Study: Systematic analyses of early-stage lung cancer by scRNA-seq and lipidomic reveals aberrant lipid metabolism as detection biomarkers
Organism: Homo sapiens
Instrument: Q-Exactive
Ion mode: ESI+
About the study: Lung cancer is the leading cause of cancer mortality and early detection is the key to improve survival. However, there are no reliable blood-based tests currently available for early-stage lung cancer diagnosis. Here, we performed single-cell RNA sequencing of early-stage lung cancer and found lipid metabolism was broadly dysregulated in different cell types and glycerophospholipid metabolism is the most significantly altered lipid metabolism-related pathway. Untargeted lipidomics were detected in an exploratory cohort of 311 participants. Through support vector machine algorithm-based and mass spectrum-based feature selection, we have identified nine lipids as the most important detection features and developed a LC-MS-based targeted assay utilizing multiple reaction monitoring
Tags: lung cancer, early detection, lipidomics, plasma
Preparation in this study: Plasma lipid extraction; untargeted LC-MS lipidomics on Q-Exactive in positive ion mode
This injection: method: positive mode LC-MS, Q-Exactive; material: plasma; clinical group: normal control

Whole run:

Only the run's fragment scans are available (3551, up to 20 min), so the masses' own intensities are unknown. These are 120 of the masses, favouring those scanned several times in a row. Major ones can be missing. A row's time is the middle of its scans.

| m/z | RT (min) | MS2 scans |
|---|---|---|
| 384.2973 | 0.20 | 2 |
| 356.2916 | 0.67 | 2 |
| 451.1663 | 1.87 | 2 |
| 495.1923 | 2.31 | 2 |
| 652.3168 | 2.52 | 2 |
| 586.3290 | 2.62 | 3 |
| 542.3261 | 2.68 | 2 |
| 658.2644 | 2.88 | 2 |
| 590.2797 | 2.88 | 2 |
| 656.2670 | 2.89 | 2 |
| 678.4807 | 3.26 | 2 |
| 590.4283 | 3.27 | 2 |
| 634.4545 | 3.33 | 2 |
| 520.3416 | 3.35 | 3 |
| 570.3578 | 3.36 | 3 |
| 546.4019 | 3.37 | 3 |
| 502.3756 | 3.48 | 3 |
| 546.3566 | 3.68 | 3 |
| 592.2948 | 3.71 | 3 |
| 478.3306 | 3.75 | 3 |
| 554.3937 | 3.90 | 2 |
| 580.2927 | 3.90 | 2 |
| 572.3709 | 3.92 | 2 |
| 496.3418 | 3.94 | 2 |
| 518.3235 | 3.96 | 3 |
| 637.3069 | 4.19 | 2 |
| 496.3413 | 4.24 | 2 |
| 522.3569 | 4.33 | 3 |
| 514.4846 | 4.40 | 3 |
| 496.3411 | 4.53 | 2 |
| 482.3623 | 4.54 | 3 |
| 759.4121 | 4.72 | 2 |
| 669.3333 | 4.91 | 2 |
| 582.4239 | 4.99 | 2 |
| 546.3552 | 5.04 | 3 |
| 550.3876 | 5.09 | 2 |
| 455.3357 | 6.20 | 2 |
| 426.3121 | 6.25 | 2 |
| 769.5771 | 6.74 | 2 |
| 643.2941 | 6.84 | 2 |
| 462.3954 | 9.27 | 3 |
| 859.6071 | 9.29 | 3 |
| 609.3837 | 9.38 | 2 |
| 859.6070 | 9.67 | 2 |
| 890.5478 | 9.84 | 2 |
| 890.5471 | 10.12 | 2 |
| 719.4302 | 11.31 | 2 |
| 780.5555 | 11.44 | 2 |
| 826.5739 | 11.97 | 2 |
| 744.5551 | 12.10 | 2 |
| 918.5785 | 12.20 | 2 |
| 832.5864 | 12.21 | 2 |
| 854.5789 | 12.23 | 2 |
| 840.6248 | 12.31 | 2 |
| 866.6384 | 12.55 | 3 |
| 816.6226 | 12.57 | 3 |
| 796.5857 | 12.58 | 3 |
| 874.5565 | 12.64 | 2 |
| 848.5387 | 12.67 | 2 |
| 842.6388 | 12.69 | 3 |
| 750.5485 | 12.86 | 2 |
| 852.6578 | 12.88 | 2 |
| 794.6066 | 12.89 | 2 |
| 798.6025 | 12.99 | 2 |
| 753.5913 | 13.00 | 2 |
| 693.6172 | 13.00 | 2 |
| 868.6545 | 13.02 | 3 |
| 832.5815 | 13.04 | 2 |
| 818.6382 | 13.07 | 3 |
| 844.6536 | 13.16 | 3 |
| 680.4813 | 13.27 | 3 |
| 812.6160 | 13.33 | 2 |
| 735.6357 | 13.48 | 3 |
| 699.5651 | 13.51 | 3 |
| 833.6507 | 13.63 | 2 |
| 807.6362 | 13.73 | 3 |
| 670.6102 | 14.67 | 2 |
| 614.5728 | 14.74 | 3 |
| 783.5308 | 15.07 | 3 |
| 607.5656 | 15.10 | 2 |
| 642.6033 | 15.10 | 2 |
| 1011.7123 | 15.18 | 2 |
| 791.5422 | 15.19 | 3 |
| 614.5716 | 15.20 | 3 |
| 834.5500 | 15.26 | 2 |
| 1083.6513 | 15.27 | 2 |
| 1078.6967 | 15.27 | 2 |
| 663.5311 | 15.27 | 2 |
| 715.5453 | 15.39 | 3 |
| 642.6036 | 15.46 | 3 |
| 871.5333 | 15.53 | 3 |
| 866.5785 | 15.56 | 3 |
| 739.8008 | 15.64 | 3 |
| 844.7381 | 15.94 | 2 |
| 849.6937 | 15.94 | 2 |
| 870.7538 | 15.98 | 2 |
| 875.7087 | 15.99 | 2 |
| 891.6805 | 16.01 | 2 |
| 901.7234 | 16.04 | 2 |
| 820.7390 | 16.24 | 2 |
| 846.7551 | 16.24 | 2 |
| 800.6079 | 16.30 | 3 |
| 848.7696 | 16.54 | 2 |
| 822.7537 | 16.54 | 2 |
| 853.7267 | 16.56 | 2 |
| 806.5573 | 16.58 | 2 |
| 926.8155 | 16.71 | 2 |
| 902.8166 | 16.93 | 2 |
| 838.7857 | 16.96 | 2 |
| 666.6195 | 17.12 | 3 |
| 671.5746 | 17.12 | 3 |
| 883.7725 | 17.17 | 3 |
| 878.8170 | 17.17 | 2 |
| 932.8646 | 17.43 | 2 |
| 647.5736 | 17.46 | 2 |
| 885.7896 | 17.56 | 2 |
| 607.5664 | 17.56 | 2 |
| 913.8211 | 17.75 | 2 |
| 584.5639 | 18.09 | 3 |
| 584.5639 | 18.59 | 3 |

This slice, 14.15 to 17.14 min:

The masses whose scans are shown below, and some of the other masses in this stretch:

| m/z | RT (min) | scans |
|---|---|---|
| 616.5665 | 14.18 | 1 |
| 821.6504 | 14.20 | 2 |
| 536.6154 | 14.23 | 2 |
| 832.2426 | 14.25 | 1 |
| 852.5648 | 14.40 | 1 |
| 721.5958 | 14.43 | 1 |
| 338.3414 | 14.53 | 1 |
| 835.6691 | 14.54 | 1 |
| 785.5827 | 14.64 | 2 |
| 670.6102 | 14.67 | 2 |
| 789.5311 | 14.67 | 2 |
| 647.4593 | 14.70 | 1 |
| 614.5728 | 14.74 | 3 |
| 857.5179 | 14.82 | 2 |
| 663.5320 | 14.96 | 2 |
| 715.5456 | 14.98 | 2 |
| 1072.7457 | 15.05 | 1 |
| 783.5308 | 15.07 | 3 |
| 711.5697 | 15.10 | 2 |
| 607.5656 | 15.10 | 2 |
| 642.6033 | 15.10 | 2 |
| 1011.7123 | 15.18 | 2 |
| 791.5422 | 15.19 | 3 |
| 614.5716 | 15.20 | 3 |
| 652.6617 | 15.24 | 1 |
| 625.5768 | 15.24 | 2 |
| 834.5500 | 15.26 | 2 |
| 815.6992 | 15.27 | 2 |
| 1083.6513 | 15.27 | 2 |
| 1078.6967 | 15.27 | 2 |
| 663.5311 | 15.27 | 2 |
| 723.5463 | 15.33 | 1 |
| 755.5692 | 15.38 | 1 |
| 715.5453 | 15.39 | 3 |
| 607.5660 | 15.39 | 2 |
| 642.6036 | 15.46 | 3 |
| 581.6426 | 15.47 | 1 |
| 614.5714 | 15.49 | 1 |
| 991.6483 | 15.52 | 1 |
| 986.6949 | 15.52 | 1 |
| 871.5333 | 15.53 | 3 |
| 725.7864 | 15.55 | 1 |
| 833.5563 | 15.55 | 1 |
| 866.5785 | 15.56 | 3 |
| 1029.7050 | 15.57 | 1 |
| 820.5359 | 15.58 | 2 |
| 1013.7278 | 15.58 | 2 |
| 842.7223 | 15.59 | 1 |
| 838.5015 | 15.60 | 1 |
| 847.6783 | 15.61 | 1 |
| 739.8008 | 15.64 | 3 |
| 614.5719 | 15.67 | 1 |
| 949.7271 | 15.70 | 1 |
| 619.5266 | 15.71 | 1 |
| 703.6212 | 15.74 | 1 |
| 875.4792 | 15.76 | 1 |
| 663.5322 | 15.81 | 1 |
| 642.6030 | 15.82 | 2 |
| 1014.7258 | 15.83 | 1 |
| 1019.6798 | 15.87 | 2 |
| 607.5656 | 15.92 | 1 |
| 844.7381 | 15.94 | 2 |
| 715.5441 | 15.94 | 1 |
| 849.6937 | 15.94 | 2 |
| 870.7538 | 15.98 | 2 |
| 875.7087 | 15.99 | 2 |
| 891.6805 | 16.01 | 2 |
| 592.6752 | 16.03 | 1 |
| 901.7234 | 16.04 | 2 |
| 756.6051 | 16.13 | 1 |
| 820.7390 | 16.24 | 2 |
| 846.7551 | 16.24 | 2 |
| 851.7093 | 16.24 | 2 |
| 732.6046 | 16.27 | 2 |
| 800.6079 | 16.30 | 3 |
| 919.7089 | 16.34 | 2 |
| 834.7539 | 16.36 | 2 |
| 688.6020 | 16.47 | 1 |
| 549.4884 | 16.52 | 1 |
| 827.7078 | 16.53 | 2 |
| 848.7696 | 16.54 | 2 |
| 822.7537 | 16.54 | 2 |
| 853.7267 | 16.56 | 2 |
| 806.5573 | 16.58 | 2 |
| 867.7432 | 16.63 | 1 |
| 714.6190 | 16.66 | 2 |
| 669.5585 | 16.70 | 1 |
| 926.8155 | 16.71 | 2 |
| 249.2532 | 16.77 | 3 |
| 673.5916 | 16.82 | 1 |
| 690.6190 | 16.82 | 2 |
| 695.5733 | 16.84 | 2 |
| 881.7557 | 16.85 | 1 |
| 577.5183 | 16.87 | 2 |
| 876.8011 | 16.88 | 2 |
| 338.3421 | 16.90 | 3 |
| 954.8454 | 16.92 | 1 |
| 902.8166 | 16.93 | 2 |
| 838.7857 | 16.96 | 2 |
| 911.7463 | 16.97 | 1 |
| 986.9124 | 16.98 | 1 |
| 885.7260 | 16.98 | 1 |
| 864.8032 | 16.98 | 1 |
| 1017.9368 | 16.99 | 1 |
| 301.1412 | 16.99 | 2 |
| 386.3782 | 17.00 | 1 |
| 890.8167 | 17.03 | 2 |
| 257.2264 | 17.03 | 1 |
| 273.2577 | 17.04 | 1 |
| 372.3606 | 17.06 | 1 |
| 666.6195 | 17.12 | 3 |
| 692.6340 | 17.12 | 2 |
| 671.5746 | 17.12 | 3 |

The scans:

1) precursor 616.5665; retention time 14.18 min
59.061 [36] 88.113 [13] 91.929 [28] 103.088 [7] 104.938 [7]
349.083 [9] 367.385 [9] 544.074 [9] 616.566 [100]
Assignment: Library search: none. No confident formula. By mass alone: 103.088 C4H11N2O+, 88.113 C5H14N+, 59.061 C2H7N2+.

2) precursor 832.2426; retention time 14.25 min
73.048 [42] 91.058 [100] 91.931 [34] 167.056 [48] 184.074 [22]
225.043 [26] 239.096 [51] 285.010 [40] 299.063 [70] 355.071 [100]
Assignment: Likely siloxane background ion. (p = 0.95)

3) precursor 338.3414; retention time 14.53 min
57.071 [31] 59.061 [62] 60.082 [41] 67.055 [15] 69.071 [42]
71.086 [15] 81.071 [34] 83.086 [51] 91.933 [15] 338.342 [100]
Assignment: Likely formula C22H43NO ([M+H]+, ion C22H44NO+). (p = 0.79).
Assigned peaks:
57.071 C4H9+
60.082 C3H10N+
67.055 C5H7+
69.071 C5H9+
71.086 C5H11+
81.071 C6H9+
83.086 C6H11+
338.342 C22H44NO+ precursor

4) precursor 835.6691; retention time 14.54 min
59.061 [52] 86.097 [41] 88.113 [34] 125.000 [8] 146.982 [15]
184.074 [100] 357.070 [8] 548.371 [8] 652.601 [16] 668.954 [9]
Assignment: Best ion formula, uncertain: C47H93N2NaO6P+. (p = 0.69).
Assigned peaks:
59.061 C2H7N2+
86.097 C5H12N+
88.113 C5H14N+
146.982 C2H5NaO4P+

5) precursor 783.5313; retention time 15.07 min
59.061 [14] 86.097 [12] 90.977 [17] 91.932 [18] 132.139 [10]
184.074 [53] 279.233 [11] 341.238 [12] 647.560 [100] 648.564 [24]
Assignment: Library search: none. No confident formula. By mass alone: 132.139 C7H18NO+, 86.097 C5H12N+, 59.061 C2H7N2+.

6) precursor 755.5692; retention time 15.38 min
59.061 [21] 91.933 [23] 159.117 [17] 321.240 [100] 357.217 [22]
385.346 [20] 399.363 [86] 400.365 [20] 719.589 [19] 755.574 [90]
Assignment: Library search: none. No confident formula. By mass alone: 159.117 C12H15+, 59.061 C2H7N2+.

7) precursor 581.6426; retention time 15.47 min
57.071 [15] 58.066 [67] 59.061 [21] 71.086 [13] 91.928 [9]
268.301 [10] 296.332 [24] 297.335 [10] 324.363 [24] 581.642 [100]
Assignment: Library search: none. No confident formula. By mass alone: 71.086 C5H11+, 59.061 C2H7N2+, 58.066 C3H8N+, 57.071 C4H9+.

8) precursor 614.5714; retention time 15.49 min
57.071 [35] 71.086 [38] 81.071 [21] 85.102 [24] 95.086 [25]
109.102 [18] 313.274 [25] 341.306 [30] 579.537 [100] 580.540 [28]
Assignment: DG 16:0_18:0, C37H72O5, [M+NH4]+; diacylglycerol by its class-specific fragments.
Assigned peaks:
57.071 C4H9+
71.086 C5H11+
81.071 C6H9+
85.102 C6H13+
95.086 C7H11+
109.102 C8H13+
313.274 C19H37O3+
341.306 C21H41O3+
579.537 C37H71O4+ (loss of H2O + NH3)

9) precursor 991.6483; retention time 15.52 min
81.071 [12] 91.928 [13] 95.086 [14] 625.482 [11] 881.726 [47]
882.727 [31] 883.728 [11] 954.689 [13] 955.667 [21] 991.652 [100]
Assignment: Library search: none. No confident formula. By mass alone: 95.086 C7H11+, 81.071 C6H9+.

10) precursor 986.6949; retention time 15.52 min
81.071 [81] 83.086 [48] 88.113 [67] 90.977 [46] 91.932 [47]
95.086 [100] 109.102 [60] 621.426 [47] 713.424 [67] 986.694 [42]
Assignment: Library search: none. No confident formula. By mass alone: 109.102 C8H13+, 95.086 C7H11+, 88.113 C5H14N+, 83.086 C6H11+, 81.071 C6H9+.

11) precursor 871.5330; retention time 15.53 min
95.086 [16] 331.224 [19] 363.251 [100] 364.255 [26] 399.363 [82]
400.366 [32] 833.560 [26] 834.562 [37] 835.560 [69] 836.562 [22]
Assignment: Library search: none. No confident formula. Mass differences fit HCl to 835.560. By mass alone: 95.086 C7H11+.

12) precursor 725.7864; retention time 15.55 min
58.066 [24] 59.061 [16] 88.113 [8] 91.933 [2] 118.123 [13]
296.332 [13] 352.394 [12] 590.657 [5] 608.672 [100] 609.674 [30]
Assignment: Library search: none. No confident formula. By mass alone: 118.123 C6H16NO+, 88.113 C5H14N+, 59.061 C2H7N2+, 58.066 C3H8N+.

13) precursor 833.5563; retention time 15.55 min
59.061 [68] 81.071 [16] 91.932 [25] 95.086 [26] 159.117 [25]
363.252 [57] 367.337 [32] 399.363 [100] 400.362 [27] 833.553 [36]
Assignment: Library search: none. No confident formula. By mass alone: 159.117 C12H15+, 95.086 C7H11+, 81.071 C6H9+, 59.061 C2H7N2+.

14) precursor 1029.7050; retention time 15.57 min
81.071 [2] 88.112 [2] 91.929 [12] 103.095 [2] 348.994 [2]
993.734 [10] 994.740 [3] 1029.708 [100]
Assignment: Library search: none. No confident formula. Mass differences fit HCl to 993.734. By mass alone: 88.112 C5H14N+, 81.071 C6H9+.

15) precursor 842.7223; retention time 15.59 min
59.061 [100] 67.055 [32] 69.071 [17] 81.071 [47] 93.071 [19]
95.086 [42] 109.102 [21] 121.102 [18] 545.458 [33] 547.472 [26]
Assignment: triacylglycerol; TG 50:5; C53H92O6; [M+NH4]+.
Assigned peaks:
67.055 C5H7+
69.071 C5H9+
81.071 C6H9+
93.071 C7H9+
95.086 C7H11+
109.102 C8H13+
121.102 C9H13+
545.458 C35H61O4+
547.472 C35H63O4+

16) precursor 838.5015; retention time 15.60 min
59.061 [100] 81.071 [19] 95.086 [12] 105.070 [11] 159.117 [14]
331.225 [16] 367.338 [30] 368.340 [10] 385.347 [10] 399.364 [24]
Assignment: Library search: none. No confident formula. By mass alone: 159.117 C12H15+, 105.070 C8H9+, 95.086 C7H11+, 81.071 C6H9+, 59.061 C2H7N2+.

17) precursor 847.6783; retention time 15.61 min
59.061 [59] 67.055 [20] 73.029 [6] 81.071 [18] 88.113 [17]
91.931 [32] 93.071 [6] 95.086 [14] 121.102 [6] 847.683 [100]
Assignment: Appears at about the same time as scan 15, and together they fit one molecule, C53H92O6, as [M+NH4]+ there and [M+Na]+ here. So this ion is probably C53H92NaO6+.

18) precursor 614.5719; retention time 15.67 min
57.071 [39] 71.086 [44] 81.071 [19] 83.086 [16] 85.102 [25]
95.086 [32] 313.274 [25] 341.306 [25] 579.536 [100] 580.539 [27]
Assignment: [M+NH4]+ of DG 16:0_18:0, C37H72O5 (rule-based lipid annotation).
Assigned peaks:
57.071 C4H9+
71.086 C5H11+
81.071 C6H9+
83.086 C6H11+
85.102 C6H13+
95.086 C7H11+
313.274 C19H37O3+
341.306 C21H41O3+
579.536 C37H71O4+ (loss of H2O + NH3)

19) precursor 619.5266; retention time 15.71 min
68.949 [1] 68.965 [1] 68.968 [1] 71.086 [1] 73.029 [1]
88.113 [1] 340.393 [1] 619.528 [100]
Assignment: Appears at about the same time as scan 18, and the two masses fit one molecule, C37H72O5, as [M+NH4]+ there and [M+Na]+ here. That would make the ion C37H72NaO5+.

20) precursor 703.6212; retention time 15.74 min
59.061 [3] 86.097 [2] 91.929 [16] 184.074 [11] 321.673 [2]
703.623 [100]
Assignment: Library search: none. No confident formula. By mass alone: 86.097 C5H12N+, 59.061 C2H7N2+.

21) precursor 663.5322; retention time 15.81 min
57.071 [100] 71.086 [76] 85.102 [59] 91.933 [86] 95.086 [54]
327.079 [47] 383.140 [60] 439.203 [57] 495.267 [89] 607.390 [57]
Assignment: Composition C39H76KO5+; not identified further. This ion alone may not settle the call.

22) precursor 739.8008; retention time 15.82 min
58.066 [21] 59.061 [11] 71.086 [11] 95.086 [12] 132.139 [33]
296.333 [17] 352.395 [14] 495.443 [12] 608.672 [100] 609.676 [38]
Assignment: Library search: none. No confident formula. By mass alone: 132.139 C7H18NO+, 95.086 C7H11+, 71.086 C5H11+, 59.061 C2H7N2+, 58.066 C3H8N+.

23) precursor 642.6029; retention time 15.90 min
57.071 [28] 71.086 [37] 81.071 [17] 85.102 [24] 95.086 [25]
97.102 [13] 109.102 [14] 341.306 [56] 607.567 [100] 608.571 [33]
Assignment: diacylglycerol; DG 18:0_18:0; C39H76O5; [M+NH4]+.
Assigned peaks:
57.071 C4H9+
71.086 C5H11+
81.071 C6H9+
85.102 C6H13+
95.086 C7H11+
97.102 C7H13+
109.102 C8H13+
341.306 C21H41O3+
607.567 C39H75O4+ (loss of H2O + NH3)

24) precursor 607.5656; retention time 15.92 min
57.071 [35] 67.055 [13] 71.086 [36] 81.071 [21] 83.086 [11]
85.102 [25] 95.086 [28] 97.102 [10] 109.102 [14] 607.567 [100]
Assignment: Likely formula C39H76O5 ([M+H-H2O]+, ion C39H75O4+). (p = 0.88).
Assigned peaks:
57.071 C4H9+
67.055 C5H7+
71.086 C5H11+
81.071 C6H9+
83.086 C6H11+
85.102 C6H13+
95.086 C7H11+
97.102 C7H13+
109.102 C8H13+
607.567 C39H75O4+ precursor

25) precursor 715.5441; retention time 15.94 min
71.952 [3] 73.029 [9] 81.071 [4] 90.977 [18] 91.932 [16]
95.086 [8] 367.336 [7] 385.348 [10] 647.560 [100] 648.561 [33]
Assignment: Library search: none. No confident formula. By mass alone: 95.086 C7H11+, 73.029 C3H5O2+.

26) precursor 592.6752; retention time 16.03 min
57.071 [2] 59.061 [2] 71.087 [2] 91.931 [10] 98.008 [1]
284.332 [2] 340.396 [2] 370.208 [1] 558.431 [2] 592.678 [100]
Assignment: Best ion formula, uncertain: C41H86N+.

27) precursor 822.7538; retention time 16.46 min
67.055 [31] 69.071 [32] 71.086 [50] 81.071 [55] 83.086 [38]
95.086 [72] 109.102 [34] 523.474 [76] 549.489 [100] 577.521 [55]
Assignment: [M+NH4]+ of TG 48:1, C51H96O6 (rule-based lipid annotation). Only the total of carbons and double bonds is known.
Assigned peaks:
67.055 C5H7+
69.071 C5H9+
71.086 C5H11+
81.071 C6H9+
83.086 C6H11+
95.086 C7H11+
109.102 C8H13+
523.474 C33H63O4+
549.489 C35H65O4+
577.521 C37H69O4+

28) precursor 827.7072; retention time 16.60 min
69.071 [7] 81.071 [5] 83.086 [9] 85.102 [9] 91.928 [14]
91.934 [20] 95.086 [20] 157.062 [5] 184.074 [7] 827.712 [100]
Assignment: Elutes with scan 27, and the two masses fit one molecule, C51H96O6, as [M+NH4]+ there and [M+Na]+ here. From this scan alone: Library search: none. No confident formula. By mass alone: 95.086 C7H11+, 85.102 C6H13+, 83.086 C6H11+, 81.071 C6H9+, 69.071 C5H9+.

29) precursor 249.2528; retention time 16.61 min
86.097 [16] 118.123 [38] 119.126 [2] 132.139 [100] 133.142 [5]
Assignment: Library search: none. No confident formula. By mass alone: 132.139 C7H18NO+, 118.123 C6H16NO+.

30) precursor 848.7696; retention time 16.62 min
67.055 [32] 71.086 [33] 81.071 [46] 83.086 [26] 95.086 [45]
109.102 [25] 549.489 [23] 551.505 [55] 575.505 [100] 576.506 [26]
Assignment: [M+NH4]+ of TG 50:2, C53H98O6 (rule-based lipid annotation).
Assigned peaks:
67.055 C5H7+
71.086 C5H11+
81.071 C6H9+
83.086 C6H11+
95.086 C7H11+
109.102 C8H13+
549.489 C35H65O4+
551.505 C35H67O4+
575.505 C37H67O4+

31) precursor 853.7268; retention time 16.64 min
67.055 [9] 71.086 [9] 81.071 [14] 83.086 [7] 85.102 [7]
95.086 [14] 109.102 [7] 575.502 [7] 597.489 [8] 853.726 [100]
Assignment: Elutes with scan 30, and the two masses fit one molecule, C53H98O6, as [M+NH4]+ there and [M+Na]+ here. The ion is then C53H98NaO6+.
Assigned peaks:
67.055 C5H7+
71.086 C5H11+
81.071 C6H9+
83.086 C6H11+
85.102 C6H13+
95.086 C7H11+
109.102 C8H13+
575.502 C35H68NaO4+
597.489 C37H66NaO4+
853.726 C53H98NaO6+ precursor

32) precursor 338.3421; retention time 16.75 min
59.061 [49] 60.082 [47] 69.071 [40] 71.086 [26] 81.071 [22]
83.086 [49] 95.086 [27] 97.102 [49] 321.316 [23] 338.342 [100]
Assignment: Likely formula C22H43NO ([M+H]+, ion C22H44NO+). (p = 0.81).
Assigned peaks:
60.082 C3H10N+
69.071 C5H9+
71.086 C5H11+
81.071 C6H9+
83.086 C6H11+
95.086 C7H11+
97.102 C7H13+
321.316 C22H41O+ (loss of NH3)
338.342 C22H44NO+ precursor

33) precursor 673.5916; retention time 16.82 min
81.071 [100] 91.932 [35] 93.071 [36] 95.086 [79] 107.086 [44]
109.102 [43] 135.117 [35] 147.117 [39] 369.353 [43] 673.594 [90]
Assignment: Likely the lipid CE 20:4 (C47H76O2, [M+H]+). (p = 0.83).
Assigned peaks:
81.071 C6H9+
93.071 C7H9+
95.086 C7H11+
107.086 C8H11+
109.102 C8H13+
135.117 C10H15+
147.117 C11H15+
369.353 C27H45+
673.594 C47H77O2+ precursor

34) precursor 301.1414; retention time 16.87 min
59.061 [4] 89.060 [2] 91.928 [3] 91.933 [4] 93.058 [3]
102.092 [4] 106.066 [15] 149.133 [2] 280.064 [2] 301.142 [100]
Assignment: Best ion formula, uncertain: C16H22NaO4+. A better scan would help confirm this.

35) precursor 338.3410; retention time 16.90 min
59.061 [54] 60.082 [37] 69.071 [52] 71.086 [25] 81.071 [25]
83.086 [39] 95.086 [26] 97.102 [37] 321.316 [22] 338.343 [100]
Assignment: Likely formula C22H43NO ([M+H]+, ion C22H44NO+). (p = 0.81).
Assigned peaks:
60.082 C3H10N+
69.071 C5H9+
71.086 C5H11+
81.071 C6H9+
83.086 C6H11+
95.086 C7H11+
97.102 C7H13+
321.316 C22H41O+ (loss of NH3)
338.343 C22H44NO+ precursor

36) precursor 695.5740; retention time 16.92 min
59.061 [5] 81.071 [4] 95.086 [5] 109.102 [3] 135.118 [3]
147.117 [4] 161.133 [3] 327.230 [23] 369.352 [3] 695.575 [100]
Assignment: Elutes with scan 33, and together they fit one molecule, C47H76O2, as [M+H]+ there and [M+Na]+ here. Tentatively the lipid CE 20:4 (C47H76O2, [M+Na]+). (p = 0.64).
Assigned peaks:
81.071 C6H9+
95.086 C7H11+
109.102 C8H13+
135.118 C10H15+
147.117 C11H15+
161.133 C12H17+
327.230 C20H32NaO2+
695.575 C47H76NaO2+ precursor

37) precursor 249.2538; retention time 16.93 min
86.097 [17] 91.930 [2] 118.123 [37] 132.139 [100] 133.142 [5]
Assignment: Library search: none. No confident formula. By mass alone: 132.139 C7H18NO+, 118.123 C6H16NO+.

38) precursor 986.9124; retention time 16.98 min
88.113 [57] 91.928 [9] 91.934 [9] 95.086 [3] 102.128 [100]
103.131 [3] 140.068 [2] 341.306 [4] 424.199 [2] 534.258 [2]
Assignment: Best ion formula, uncertain: C63H120NO6+. (p = 0.81) Likely class: Glycerolipids. A better scan would help confirm this.

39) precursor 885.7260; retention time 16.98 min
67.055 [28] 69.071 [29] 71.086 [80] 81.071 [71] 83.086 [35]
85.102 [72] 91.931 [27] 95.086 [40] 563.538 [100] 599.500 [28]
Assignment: Best ion formula, uncertain: C54H102KO6+. This ion alone may not settle the call. (p = 0.74).
Assigned peaks:
67.055 C5H7+
69.071 C5H9+
71.086 C5H11+
81.071 C6H9+
83.086 C6H11+
85.102 C6H13+
95.086 C7H11+

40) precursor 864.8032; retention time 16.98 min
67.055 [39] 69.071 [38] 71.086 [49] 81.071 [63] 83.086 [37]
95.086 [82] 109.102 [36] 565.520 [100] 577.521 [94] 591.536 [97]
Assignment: triacylglycerol; TG 51:1; C54H102O6; [M+NH4]+.
Assigned peaks:
67.055 C5H7+
69.071 C5H9+
71.086 C5H11+
81.071 C6H9+
83.086 C6H11+
95.086 C7H11+
109.102 C8H13+
565.520 C36H69O4+
577.521 C37H69O4+
591.536 C38H71O4+

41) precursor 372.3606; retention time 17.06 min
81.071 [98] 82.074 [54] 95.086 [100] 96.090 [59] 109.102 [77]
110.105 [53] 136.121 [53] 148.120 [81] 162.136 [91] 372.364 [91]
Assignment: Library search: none. No confident formula. By mass alone: 109.102 C8H13+, 95.086 C7H11+, 81.071 C6H9+.

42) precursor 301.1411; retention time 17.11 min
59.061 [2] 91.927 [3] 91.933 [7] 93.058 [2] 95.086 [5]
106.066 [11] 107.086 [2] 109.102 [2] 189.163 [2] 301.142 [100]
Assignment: Best ion formula, uncertain: C16H22NaO4+. A better scan would help confirm this.

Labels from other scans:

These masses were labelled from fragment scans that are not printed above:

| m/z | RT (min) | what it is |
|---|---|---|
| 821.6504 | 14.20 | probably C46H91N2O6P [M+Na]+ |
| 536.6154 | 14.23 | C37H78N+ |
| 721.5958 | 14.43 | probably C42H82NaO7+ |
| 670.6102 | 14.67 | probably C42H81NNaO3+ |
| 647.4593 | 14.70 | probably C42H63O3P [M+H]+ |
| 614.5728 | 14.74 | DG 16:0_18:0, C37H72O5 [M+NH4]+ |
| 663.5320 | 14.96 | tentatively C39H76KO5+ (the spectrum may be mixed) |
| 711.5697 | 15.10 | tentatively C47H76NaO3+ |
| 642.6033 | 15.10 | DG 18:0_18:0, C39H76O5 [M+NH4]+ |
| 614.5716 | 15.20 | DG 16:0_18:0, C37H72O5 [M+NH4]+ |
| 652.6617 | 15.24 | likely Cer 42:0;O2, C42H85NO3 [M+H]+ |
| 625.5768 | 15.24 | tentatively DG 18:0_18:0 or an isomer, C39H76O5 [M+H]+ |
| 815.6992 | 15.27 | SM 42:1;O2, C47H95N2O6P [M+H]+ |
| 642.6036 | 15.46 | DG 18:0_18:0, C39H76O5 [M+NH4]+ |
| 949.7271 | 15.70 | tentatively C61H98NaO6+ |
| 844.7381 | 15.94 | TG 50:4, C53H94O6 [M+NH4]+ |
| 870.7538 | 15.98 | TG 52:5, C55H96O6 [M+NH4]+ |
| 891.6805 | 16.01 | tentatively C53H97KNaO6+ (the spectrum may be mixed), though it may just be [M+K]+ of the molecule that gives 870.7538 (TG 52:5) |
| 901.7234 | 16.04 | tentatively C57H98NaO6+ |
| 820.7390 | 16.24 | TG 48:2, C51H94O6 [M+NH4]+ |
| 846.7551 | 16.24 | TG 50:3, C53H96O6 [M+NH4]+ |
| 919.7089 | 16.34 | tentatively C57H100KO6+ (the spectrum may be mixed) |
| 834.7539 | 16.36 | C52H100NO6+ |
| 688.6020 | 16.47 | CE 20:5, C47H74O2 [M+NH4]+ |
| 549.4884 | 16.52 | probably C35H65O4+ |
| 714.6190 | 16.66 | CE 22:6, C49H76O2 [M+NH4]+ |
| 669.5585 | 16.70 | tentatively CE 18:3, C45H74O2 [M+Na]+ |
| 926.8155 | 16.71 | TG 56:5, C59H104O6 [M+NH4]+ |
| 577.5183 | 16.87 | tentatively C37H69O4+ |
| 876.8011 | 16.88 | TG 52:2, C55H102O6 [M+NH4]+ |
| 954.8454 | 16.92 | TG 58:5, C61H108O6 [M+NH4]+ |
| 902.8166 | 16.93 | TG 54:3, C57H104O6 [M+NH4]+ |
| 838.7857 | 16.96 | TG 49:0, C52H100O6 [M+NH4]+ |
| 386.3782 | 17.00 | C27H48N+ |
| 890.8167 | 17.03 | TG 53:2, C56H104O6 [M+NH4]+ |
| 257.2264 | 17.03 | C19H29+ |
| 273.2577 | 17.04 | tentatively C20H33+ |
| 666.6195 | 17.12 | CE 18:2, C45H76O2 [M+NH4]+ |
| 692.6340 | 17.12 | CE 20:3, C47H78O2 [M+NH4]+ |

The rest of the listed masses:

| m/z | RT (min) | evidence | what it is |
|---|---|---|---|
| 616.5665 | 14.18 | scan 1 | unlabelled |
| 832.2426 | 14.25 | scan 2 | probably a siloxane background ion |
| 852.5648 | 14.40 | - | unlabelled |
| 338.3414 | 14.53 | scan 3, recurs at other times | probably C22H43NO [M+H]+ (perhaps background, or a peak's tail) |
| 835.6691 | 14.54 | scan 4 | tentatively C47H93N2NaO6P+ |
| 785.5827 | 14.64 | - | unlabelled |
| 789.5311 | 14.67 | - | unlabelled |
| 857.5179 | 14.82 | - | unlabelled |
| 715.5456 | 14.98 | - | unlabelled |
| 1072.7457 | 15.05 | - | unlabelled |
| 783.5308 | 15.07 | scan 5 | unlabelled |
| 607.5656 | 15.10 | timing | probably [M+H-H2O]+ of the molecule that gives 642.6033 (DG 18:0_18:0) |
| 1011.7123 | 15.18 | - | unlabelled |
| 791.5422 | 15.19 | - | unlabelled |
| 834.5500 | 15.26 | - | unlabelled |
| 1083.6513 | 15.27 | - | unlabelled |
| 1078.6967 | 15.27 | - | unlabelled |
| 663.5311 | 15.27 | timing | probably [M+K]+ of the molecule that gives 625.5768 (tentatively DG 18:0_18:0 or an isomer) |
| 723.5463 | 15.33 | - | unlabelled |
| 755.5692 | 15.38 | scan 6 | unlabelled |
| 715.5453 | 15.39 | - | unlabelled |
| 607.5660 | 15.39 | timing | probably [M+H-H2O]+ of the molecule that gives 642.6036 (DG 18:0_18:0) |
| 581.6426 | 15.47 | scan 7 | unlabelled |
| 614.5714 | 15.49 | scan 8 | DG 16:0_18:0, C37H72O5 [M+NH4]+ |
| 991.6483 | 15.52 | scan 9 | unlabelled |
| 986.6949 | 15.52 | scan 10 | unlabelled |
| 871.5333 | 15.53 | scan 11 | unlabelled |
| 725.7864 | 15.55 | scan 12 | unlabelled |
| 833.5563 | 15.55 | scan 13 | unlabelled |
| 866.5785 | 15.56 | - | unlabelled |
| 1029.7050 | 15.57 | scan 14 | unlabelled |
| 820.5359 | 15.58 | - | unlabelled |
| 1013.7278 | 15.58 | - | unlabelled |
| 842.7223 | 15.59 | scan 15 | TG 50:5, C53H92O6 [M+NH4]+ |
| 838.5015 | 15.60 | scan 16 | unlabelled |
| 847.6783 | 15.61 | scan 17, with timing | probably [M+Na]+ of the molecule that gives 842.7223 (TG 50:5) |
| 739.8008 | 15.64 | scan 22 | unlabelled |
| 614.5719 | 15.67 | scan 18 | DG 16:0_18:0, C37H72O5 [M+NH4]+ |
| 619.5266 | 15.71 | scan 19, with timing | probably [M+Na]+ of the molecule that gives 614.5719 (DG 16:0_18:0) |
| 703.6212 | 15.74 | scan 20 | unlabelled |
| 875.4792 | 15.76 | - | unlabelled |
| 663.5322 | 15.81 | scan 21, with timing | probably [M+K]+ of the molecule that gives 642.6030 (DG 18:0_18:0) |
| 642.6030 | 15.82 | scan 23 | DG 18:0_18:0, C39H76O5 [M+NH4]+ |
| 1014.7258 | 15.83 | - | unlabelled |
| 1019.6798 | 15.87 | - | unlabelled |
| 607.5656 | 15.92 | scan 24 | probably C39H76O5 [M+H-H2O]+ |
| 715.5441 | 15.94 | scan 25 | unlabelled |
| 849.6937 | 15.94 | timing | probably [M+Na]+ of the molecule that gives 844.7381 (TG 50:4) |
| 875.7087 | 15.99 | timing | probably [M+Na]+ of the molecule that gives 870.7538 (TG 52:5) |
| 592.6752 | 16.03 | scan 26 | tentatively C41H86N+ |
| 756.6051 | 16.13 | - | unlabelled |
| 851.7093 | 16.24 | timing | probably [M+Na]+ of the molecule that gives 846.7551 (TG 50:3) |
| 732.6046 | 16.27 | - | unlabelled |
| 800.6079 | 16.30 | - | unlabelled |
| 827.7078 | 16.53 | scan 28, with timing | probably [M+Na]+ of the molecule that gives 822.7537 (TG 48:1) |
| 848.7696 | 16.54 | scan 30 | TG 50:2, C53H98O6 [M+NH4]+ |
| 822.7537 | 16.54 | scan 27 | TG 48:1, C51H96O6 [M+NH4]+ |
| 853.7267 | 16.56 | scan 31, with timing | probably [M+Na]+ of the molecule that gives 848.7696 (TG 50:2) |
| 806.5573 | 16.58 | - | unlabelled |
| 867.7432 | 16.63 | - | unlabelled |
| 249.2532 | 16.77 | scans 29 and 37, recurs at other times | unlabelled (perhaps background, or a peak's tail) |
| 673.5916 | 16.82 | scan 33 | likely CE 20:4, C47H76O2 [M+H]+ |
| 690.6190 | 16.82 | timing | probably [M+NH4]+ of the molecule that gives 673.5916 (likely CE 20:4) |
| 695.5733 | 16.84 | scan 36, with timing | probably [M+Na]+ of the molecule that gives 673.5916 (likely CE 20:4) |
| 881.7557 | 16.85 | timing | probably [M+Na]+ of the molecule that gives 876.8011 (TG 52:2) |
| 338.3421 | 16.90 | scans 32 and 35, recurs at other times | probably C22H43NO [M+H]+ (perhaps background, or a peak's tail) |
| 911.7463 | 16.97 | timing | probably [M+K]+ of the molecule that gives 890.8167 (TG 53:2) |
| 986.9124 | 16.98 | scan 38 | tentatively C63H120NO6+ |
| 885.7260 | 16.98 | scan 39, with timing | probably [M+K]+ of the molecule that gives 864.8032 (TG 51:1) |
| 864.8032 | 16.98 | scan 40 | TG 51:1, C54H102O6 [M+NH4]+ |
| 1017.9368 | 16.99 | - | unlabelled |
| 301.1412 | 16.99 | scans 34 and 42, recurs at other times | tentatively C16H22NaO4+ (perhaps background, or a peak's tail) |
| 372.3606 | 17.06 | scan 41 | unlabelled |
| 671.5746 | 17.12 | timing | probably [M+Na]+ of the molecule that gives 666.6195 (CE 18:2) |

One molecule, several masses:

- At 15.10 min, 2 masses probably come from one molecule, DG 18:0_18:0 (C39H76O5): 642.6033 [M+NH4]+ and 607.5656 [M+H-H2O]+.
- At 15.24 min, 2 masses probably come from one molecule, tentatively DG 18:0_18:0 or an isomer (C39H76O5): 625.5768 [M+H]+ and 663.5311 [M+K]+.
- At 15.46 min, 2 masses probably come from one molecule, DG 18:0_18:0 (C39H76O5): 642.6036 [M+NH4]+ and 607.5660 [M+H-H2O]+.
- At 15.59 min, 2 masses probably come from one molecule, TG 50:5 (C53H92O6): 842.7223 [M+NH4]+ and 847.6783 [M+Na]+.
- At 15.67 min, 2 masses probably come from one molecule, DG 16:0_18:0 (C37H72O5): 614.5719 [M+NH4]+ and 619.5266 [M+Na]+.
- At 15.82 min, 2 masses probably come from one molecule, DG 18:0_18:0 (C39H76O5): 642.6030 [M+NH4]+ and 663.5322 [M+K]+.
- At 15.94 min, 2 masses probably come from one molecule, TG 50:4 (C53H94O6): 844.7381 [M+NH4]+ and 849.6937 [M+Na]+.
- At 15.98 min, 2 masses probably come from one molecule, TG 52:5 (C55H96O6): 870.7538 [M+NH4]+ and 875.7087 [M+Na]+.
- At 16.24 min, 2 masses probably come from one molecule, TG 50:3 (C53H96O6): 846.7551 [M+NH4]+ and 851.7093 [M+Na]+.
- At 16.54 min, 2 masses probably come from one molecule, TG 50:2 (C53H98O6): 848.7696 [M+NH4]+ and 853.7267 [M+Na]+.
- At 16.54 min, 2 masses probably come from one molecule, TG 48:1 (C51H96O6): 822.7537 [M+NH4]+ and 827.7078 [M+Na]+.
- At 16.82 min, 3 masses probably come from one molecule, likely CE 20:4 (C47H76O2): 673.5916 [M+H]+, 695.5733 [M+Na]+ and 690.6190 [M+NH4]+.
- At 16.88 min, 2 masses probably come from one molecule, TG 52:2 (C55H102O6): 876.8011 [M+NH4]+ and 881.7557 [M+Na]+.
- At 16.98 min, 2 masses probably come from one molecule, TG 51:1 (C54H102O6): 864.8032 [M+NH4]+ and 885.7260 [M+K]+.
- At 17.03 min, 2 masses probably come from one molecule, TG 53:2 (C56H104O6): 890.8167 [M+NH4]+ and 911.7463 [M+K]+.
- At 17.12 min, 2 masses probably come from one molecule, CE 18:2 (C45H76O2): 666.6195 [M+NH4]+ and 671.5746 [M+Na]+.